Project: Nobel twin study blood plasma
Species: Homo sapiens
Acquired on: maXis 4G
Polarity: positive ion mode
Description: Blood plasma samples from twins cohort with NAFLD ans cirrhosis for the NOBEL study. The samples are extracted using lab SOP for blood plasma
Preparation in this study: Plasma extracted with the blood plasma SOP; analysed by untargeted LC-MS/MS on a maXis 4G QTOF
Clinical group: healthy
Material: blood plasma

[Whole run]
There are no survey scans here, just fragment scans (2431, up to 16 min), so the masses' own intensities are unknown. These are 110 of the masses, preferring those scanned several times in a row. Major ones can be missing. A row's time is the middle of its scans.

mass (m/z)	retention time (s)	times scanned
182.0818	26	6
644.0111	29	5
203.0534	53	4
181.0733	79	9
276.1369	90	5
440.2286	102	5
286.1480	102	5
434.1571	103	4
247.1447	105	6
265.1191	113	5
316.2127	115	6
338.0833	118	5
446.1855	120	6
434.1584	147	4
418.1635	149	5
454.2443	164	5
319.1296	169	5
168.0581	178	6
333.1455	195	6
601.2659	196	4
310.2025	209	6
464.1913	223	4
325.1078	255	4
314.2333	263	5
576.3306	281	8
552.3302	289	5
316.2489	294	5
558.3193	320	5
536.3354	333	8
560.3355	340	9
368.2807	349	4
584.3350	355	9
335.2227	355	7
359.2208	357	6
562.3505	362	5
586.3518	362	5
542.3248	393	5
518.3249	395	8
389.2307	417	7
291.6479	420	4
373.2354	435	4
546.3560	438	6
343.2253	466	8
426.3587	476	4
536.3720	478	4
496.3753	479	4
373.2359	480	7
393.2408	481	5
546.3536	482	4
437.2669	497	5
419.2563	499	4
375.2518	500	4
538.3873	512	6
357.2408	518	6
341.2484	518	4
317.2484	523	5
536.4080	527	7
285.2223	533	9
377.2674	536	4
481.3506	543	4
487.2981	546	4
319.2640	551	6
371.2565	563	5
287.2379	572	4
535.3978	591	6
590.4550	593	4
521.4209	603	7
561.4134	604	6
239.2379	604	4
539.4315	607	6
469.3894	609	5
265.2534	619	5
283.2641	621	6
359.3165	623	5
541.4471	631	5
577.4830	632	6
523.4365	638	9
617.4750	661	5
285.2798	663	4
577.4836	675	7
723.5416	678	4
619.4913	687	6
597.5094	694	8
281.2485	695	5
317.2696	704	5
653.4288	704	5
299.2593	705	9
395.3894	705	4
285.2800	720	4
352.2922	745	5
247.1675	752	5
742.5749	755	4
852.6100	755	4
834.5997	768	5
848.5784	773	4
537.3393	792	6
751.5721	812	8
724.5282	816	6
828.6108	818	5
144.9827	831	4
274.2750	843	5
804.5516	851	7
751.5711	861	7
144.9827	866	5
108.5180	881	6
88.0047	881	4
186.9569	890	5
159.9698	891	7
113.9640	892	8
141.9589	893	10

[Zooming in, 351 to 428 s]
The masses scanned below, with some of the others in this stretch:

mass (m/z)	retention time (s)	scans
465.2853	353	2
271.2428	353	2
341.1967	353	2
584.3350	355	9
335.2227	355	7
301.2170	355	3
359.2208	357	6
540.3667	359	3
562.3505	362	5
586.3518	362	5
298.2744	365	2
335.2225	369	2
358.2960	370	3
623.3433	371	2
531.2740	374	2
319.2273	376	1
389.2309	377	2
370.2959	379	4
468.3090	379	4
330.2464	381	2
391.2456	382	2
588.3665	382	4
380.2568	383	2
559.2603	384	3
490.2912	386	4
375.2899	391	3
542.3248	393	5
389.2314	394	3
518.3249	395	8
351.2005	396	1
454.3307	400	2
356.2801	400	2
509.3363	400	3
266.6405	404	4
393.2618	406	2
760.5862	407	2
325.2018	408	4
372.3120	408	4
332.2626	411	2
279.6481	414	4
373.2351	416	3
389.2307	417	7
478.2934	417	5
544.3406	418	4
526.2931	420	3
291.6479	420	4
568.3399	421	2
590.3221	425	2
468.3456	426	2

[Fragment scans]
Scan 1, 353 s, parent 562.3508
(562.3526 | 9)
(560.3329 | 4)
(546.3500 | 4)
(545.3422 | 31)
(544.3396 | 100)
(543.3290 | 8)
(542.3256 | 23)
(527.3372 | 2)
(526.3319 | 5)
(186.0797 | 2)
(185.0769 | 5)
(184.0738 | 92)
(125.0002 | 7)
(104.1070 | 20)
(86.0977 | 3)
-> Tentative composition C26H54NNaO8P+. This ion alone may not settle the call.
Peak assignments:
104.1070 C5H14NO+
544.3396 C26H52NNaO7P+ loss of H2O
562.3526 precursor

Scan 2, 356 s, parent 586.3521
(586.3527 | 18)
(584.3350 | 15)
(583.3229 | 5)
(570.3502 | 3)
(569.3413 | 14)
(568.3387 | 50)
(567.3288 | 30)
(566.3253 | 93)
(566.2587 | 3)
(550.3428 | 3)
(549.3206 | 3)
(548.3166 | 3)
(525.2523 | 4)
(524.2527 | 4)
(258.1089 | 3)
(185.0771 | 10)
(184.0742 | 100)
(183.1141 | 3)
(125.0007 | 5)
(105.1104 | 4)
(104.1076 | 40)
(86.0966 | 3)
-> Ion C30H53NO8P+, likely [M+H]+ of C30H52NO8P; structure open.
Peak assignments:
104.1076 C5H14NO+
125.0007 C2H6O4P+
184.0742 C5H15NO4P+
568.3387 C30H51NO7P+ loss of H2O
586.3527 precursor

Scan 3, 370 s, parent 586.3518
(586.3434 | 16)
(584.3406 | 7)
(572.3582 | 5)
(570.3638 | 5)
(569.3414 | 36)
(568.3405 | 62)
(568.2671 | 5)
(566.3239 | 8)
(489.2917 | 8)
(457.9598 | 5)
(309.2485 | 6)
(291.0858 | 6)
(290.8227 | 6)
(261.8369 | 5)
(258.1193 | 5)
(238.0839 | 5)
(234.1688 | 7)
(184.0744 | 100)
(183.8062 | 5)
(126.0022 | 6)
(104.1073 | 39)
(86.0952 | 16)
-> The ion is C28H54NNaO8P+. This ion alone may not settle the call.
Peak assignments:
104.1073 C5H14NO+
568.3405 C28H52NNaO7P+ loss of H2O

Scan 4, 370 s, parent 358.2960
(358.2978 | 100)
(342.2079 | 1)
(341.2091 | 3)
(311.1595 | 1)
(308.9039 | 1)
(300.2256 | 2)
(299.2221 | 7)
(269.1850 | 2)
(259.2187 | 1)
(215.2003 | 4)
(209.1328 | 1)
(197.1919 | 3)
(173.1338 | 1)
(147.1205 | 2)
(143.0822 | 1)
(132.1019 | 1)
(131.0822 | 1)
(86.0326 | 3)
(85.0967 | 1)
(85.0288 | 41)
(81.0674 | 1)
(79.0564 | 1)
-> The ion is C20H40NO4+.
Peak assignments:
85.0288 C4H5O2+
215.2003 C13H27O2+ loss of C7H13NO2
299.2221 C17H31O4+ loss of C3H9N
358.2978 precursor

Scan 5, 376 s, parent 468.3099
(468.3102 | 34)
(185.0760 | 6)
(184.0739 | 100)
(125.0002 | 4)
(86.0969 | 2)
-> The ion is C22H47NO7P+.
Peak assignments:
184.0739 C5H15NO4P+
468.3102 precursor

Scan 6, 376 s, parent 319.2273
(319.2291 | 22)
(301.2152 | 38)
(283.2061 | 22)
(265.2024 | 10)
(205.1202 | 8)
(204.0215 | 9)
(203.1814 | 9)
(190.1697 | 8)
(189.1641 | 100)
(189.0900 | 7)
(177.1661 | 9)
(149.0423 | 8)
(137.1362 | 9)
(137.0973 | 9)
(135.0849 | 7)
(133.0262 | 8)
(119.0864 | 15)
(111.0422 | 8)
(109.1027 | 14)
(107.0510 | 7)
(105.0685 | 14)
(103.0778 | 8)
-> The ion is C20H31O3+.
Peak assignments:
119.0864 C9H11+
137.0973 C9H13O+ loss of C11H18O2
189.1641 C14H21+ loss of C6H10O3
283.2061 C20H27O+ loss of 2 H2O
301.2152 C20H29O2+ loss of H2O
319.2291 precursor

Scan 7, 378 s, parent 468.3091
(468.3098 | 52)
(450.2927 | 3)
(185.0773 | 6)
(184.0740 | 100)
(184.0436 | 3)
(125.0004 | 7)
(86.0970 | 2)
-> The ion is C22H47NO7P+. Class: Glycerophospholipids.
Peak assignments:
125.0004 C2H6O4P+
184.0740 C5H15NO4P+
468.3098 precursor

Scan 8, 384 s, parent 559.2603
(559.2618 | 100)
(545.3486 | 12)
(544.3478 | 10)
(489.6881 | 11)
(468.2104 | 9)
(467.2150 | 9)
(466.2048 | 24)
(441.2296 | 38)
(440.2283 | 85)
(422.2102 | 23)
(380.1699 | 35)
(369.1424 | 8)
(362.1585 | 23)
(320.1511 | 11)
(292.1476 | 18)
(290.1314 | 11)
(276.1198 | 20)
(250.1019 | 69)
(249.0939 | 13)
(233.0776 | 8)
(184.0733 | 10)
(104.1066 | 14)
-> Ion C33H36FN2O5+, likely [M+H]+ of C33H35FN2O5; structure open.
Peak assignments:
104.1066 C5H14NO+
233.0776 C17H10F+
249.0939 C14H14FO3+
250.1019 C17H13FN+
276.1198 C19H15FN+
320.1511 C17H22NO5+
369.1424 C24H18FN2O+ loss of C9H18O4
380.1699 C26H21FN2+•
468.2104 C31H29FO3+•
559.2618 precursor

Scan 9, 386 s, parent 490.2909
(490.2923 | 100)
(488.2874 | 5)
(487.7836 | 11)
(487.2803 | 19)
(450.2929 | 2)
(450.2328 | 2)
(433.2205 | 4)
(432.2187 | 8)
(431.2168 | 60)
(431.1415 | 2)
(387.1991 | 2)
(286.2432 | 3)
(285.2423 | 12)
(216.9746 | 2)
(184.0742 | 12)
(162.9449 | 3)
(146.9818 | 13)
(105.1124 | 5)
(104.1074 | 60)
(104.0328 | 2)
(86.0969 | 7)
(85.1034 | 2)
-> The ion is C22H46NNaO7P+. Class: Glycerophospholipids.
Peak assignments:
86.0969 C5H12N+
104.1074 C5H14NO+
146.9818 C2H5NaO4P+
285.2423 C17H33O3+
431.2168 C19H37NaO7P+ loss of C3H9N
490.2923 precursor

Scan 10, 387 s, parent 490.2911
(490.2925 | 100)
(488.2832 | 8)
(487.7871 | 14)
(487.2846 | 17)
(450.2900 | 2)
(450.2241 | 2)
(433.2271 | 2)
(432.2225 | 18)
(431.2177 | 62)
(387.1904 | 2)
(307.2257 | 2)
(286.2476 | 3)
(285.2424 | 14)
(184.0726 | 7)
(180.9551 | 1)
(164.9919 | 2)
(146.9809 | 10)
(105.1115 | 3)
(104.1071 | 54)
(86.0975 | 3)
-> C22H46NO7P, [M+Na]+: LPC 14:0 or an isomer (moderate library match). The spectrum gives chain length, not branching or attachment site.
Peak assignments:
86.0975 C5H12N+
104.1071 C5H14NO+
285.2424 C17H33O3+
387.1904 C17H33NaO6P+ loss of C5H13NO
431.2177 C19H37NaO7P+ loss of C3H9N
490.2925 precursor

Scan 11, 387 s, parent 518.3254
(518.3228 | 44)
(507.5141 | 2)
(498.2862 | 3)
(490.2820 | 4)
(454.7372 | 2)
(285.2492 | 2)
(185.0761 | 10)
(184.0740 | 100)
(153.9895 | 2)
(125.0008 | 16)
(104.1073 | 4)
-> Fragments are those of a lysophosphatidylcholine. Mass fits LPC 18:3, C26H48NO7P, as [M+H]+.
Peak assignments:
125.0008 C2H6O4P+
184.0740 C5H15NO4P+
518.3228 precursor

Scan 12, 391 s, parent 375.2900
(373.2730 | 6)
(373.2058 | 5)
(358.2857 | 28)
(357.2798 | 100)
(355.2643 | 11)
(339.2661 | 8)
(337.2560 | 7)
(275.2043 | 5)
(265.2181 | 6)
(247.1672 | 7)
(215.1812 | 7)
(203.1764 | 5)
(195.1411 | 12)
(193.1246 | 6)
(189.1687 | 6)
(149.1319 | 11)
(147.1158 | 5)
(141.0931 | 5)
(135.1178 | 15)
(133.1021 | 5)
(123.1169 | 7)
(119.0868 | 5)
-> The ion is C24H39O3+.
Peak assignments:
119.0868 C9H11+
123.1169 C9H15+
133.1021 C10H13+
135.1178 C10H15+
149.1319 C11H17+
215.1812 C16H23+ loss of C8H16O3
265.2181 C17H29O2+ loss of C7H10O
357.2798 C24H37O2+ loss of H2O

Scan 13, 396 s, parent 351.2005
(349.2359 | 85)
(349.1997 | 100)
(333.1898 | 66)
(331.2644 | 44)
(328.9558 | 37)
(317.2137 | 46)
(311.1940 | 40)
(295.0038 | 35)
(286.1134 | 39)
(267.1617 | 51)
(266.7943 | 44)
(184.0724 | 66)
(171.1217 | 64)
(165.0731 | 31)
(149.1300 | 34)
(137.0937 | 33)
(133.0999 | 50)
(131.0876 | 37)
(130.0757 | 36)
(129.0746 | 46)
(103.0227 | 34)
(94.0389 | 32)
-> Mass differences fit H2O to 333.1898, H2S to 317.2137.

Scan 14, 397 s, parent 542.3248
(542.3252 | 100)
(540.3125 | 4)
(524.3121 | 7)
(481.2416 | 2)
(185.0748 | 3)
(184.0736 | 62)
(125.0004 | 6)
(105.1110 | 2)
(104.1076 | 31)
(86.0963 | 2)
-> Fragments are those of a lysophosphatidylcholine. Mass fits LPC 20:5, C28H48NO7P, as [M+H]+.
Peak assignments:
104.1076 C5H14NO+
125.0004 C2H6O4P+
184.0736 C5H15NO4P+
524.3121 C28H47NO6P+ loss of H2O
542.3252 precursor

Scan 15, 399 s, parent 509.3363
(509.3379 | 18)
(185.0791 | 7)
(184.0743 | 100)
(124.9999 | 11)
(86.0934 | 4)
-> The ion is C24H50N2O7P+.
Peak assignments:
124.9999 C2H6O4P+
184.0743 C5H15NO4P+
509.3379 precursor

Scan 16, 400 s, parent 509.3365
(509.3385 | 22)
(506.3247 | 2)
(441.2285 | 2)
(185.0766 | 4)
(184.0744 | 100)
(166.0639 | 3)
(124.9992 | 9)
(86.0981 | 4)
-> The ion is C24H50N2O7P+.
Peak assignments:
184.0744 C5H15NO4P+
509.3385 precursor

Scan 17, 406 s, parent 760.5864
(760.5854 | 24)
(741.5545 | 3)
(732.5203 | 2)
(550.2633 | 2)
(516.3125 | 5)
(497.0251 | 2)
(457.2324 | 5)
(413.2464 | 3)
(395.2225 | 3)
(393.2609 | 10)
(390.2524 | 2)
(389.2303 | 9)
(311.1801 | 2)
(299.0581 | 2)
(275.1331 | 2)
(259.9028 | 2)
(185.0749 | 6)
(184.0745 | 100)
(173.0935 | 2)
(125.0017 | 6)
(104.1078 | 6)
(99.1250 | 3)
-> [M+H]+ of PC 34:1, C42H82NO8P (rule-based lipid annotation).
Peak assignments:
104.1078 C5H14NO+
184.0745 C5H15NO4P+
389.2303 C16H38O8P+
760.5854 precursor

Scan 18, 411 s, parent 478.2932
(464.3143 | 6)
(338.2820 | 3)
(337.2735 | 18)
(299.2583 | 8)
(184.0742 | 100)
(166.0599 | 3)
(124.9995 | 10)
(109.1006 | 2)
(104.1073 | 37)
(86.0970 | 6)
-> The ion is C23H45NO7P+.
Peak assignments:
86.0970 C5H12N+
104.1073 C5H14NO+
124.9995 C2H6O4P+
184.0742 C5H15NO4P+
299.2583 C18H35O3+ loss of C5H10NO4P
337.2735 C21H37O3+ loss of C2H8NO4P

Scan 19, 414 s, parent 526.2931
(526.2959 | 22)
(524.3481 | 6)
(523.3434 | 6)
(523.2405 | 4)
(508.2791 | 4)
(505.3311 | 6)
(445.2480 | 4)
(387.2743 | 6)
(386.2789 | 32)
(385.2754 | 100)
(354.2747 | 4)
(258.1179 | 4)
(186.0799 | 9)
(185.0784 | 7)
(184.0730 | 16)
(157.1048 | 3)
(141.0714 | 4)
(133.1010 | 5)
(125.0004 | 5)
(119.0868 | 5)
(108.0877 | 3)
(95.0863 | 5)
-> The ion is C27H45NO7P+. Class: Glycerophospholipids.
Peak assignments:
95.0863 C7H11+
119.0868 C9H11+
125.0004 C2H6O4P+
133.1010 C10H13+
184.0730 C5H15NO4P+
385.2754 C25H37O3+ loss of C2H8NO4P
526.2959 precursor

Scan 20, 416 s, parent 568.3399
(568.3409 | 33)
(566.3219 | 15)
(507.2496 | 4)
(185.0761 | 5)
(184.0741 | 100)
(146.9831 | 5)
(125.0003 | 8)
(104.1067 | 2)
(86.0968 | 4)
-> The ion is C30H51NO7P+.
Peak assignments:
125.0003 C2H6O4P+
184.0741 C5H15NO4P+
568.3409 precursor

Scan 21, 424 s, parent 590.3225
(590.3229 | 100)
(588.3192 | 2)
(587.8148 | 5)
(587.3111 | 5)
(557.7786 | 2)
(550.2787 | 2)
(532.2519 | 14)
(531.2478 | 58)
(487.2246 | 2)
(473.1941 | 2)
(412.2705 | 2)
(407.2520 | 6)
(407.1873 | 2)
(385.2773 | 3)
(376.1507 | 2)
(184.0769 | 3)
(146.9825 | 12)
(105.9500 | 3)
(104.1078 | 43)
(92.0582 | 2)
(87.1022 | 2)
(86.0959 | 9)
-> Likely the lipid LPC 22:6 (C30H50NO7P, [M+Na]+).
Peak assignments:
86.0959 C5H12N+
104.1078 C5H14NO+
146.9825 C2H5NaO4P+
184.0769 C12H10NO+
531.2478 C27H41NaO7P+ loss of C3H9N

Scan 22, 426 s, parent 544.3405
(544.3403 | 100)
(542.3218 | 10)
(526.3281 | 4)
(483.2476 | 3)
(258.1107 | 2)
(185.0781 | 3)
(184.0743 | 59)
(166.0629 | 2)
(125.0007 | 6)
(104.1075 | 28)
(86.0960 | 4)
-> Lipid: LPC 20:4 (C28H50NO7P, [M+H]+).
Peak assignments:
86.0960 C5H12N+
104.1075 C5H14NO+
125.0007 C2H6O4P+
166.0629 C5H13NO3P+
184.0743 C5H15NO4P+
526.3281 C28H49NO6P+ loss of H2O
544.3403 precursor

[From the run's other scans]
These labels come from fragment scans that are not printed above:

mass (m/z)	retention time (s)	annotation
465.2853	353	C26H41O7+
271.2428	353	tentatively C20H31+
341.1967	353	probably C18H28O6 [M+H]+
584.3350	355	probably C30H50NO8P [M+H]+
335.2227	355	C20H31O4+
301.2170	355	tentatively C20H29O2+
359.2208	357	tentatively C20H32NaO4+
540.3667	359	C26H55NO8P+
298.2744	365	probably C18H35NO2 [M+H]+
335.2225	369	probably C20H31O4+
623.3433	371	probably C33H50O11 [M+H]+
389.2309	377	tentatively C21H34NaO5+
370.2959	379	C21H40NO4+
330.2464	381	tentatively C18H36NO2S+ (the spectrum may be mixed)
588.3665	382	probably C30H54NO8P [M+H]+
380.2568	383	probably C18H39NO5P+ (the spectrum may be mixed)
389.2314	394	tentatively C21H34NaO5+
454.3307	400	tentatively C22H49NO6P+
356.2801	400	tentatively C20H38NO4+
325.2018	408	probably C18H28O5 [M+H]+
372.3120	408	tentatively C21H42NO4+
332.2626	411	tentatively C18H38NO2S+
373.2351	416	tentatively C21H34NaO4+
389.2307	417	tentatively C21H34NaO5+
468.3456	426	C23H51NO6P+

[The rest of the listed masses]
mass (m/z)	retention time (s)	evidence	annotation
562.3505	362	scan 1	tentatively C26H54NNaO8P+
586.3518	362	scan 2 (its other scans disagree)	probably C30H52NO8P [M+H]+
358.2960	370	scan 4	C20H40NO4+
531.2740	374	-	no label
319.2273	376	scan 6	C20H31O3+
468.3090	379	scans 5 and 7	C22H47NO7P+
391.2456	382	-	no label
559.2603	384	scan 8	probably C33H35FN2O5 [M+H]+
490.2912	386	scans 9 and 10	tentatively LPC 14:0 or an isomer, C22H46NO7P [M+Na]+
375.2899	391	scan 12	C24H39O3+
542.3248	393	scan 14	LPC 20:5, C28H48NO7P [M+H]+
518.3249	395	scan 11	LPC 18:3, C26H48NO7P [M+H]+
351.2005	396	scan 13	no label
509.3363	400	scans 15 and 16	C24H50N2O7P+
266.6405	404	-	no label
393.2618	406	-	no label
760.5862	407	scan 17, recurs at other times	PC 34:1, C42H82NO8P [M+H]+ (perhaps background, or a peak's tail)
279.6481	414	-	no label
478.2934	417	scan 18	C23H45NO7P+
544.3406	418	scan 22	LPC 20:4, C28H50NO7P [M+H]+
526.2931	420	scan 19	C27H45NO7P+
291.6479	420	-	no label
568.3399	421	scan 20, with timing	probably [M+H]+ of the molecule that gives 590.3221 (likely LPC 22:6)
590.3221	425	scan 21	likely LPC 22:6, C30H50NO7P [M+Na]+

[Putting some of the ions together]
- At 425 s, 2 masses probably come from one molecule, likely LPC 22:6 (C30H50NO7P): 590.3221 [M+Na]+ and 568.3399 [M+H]+.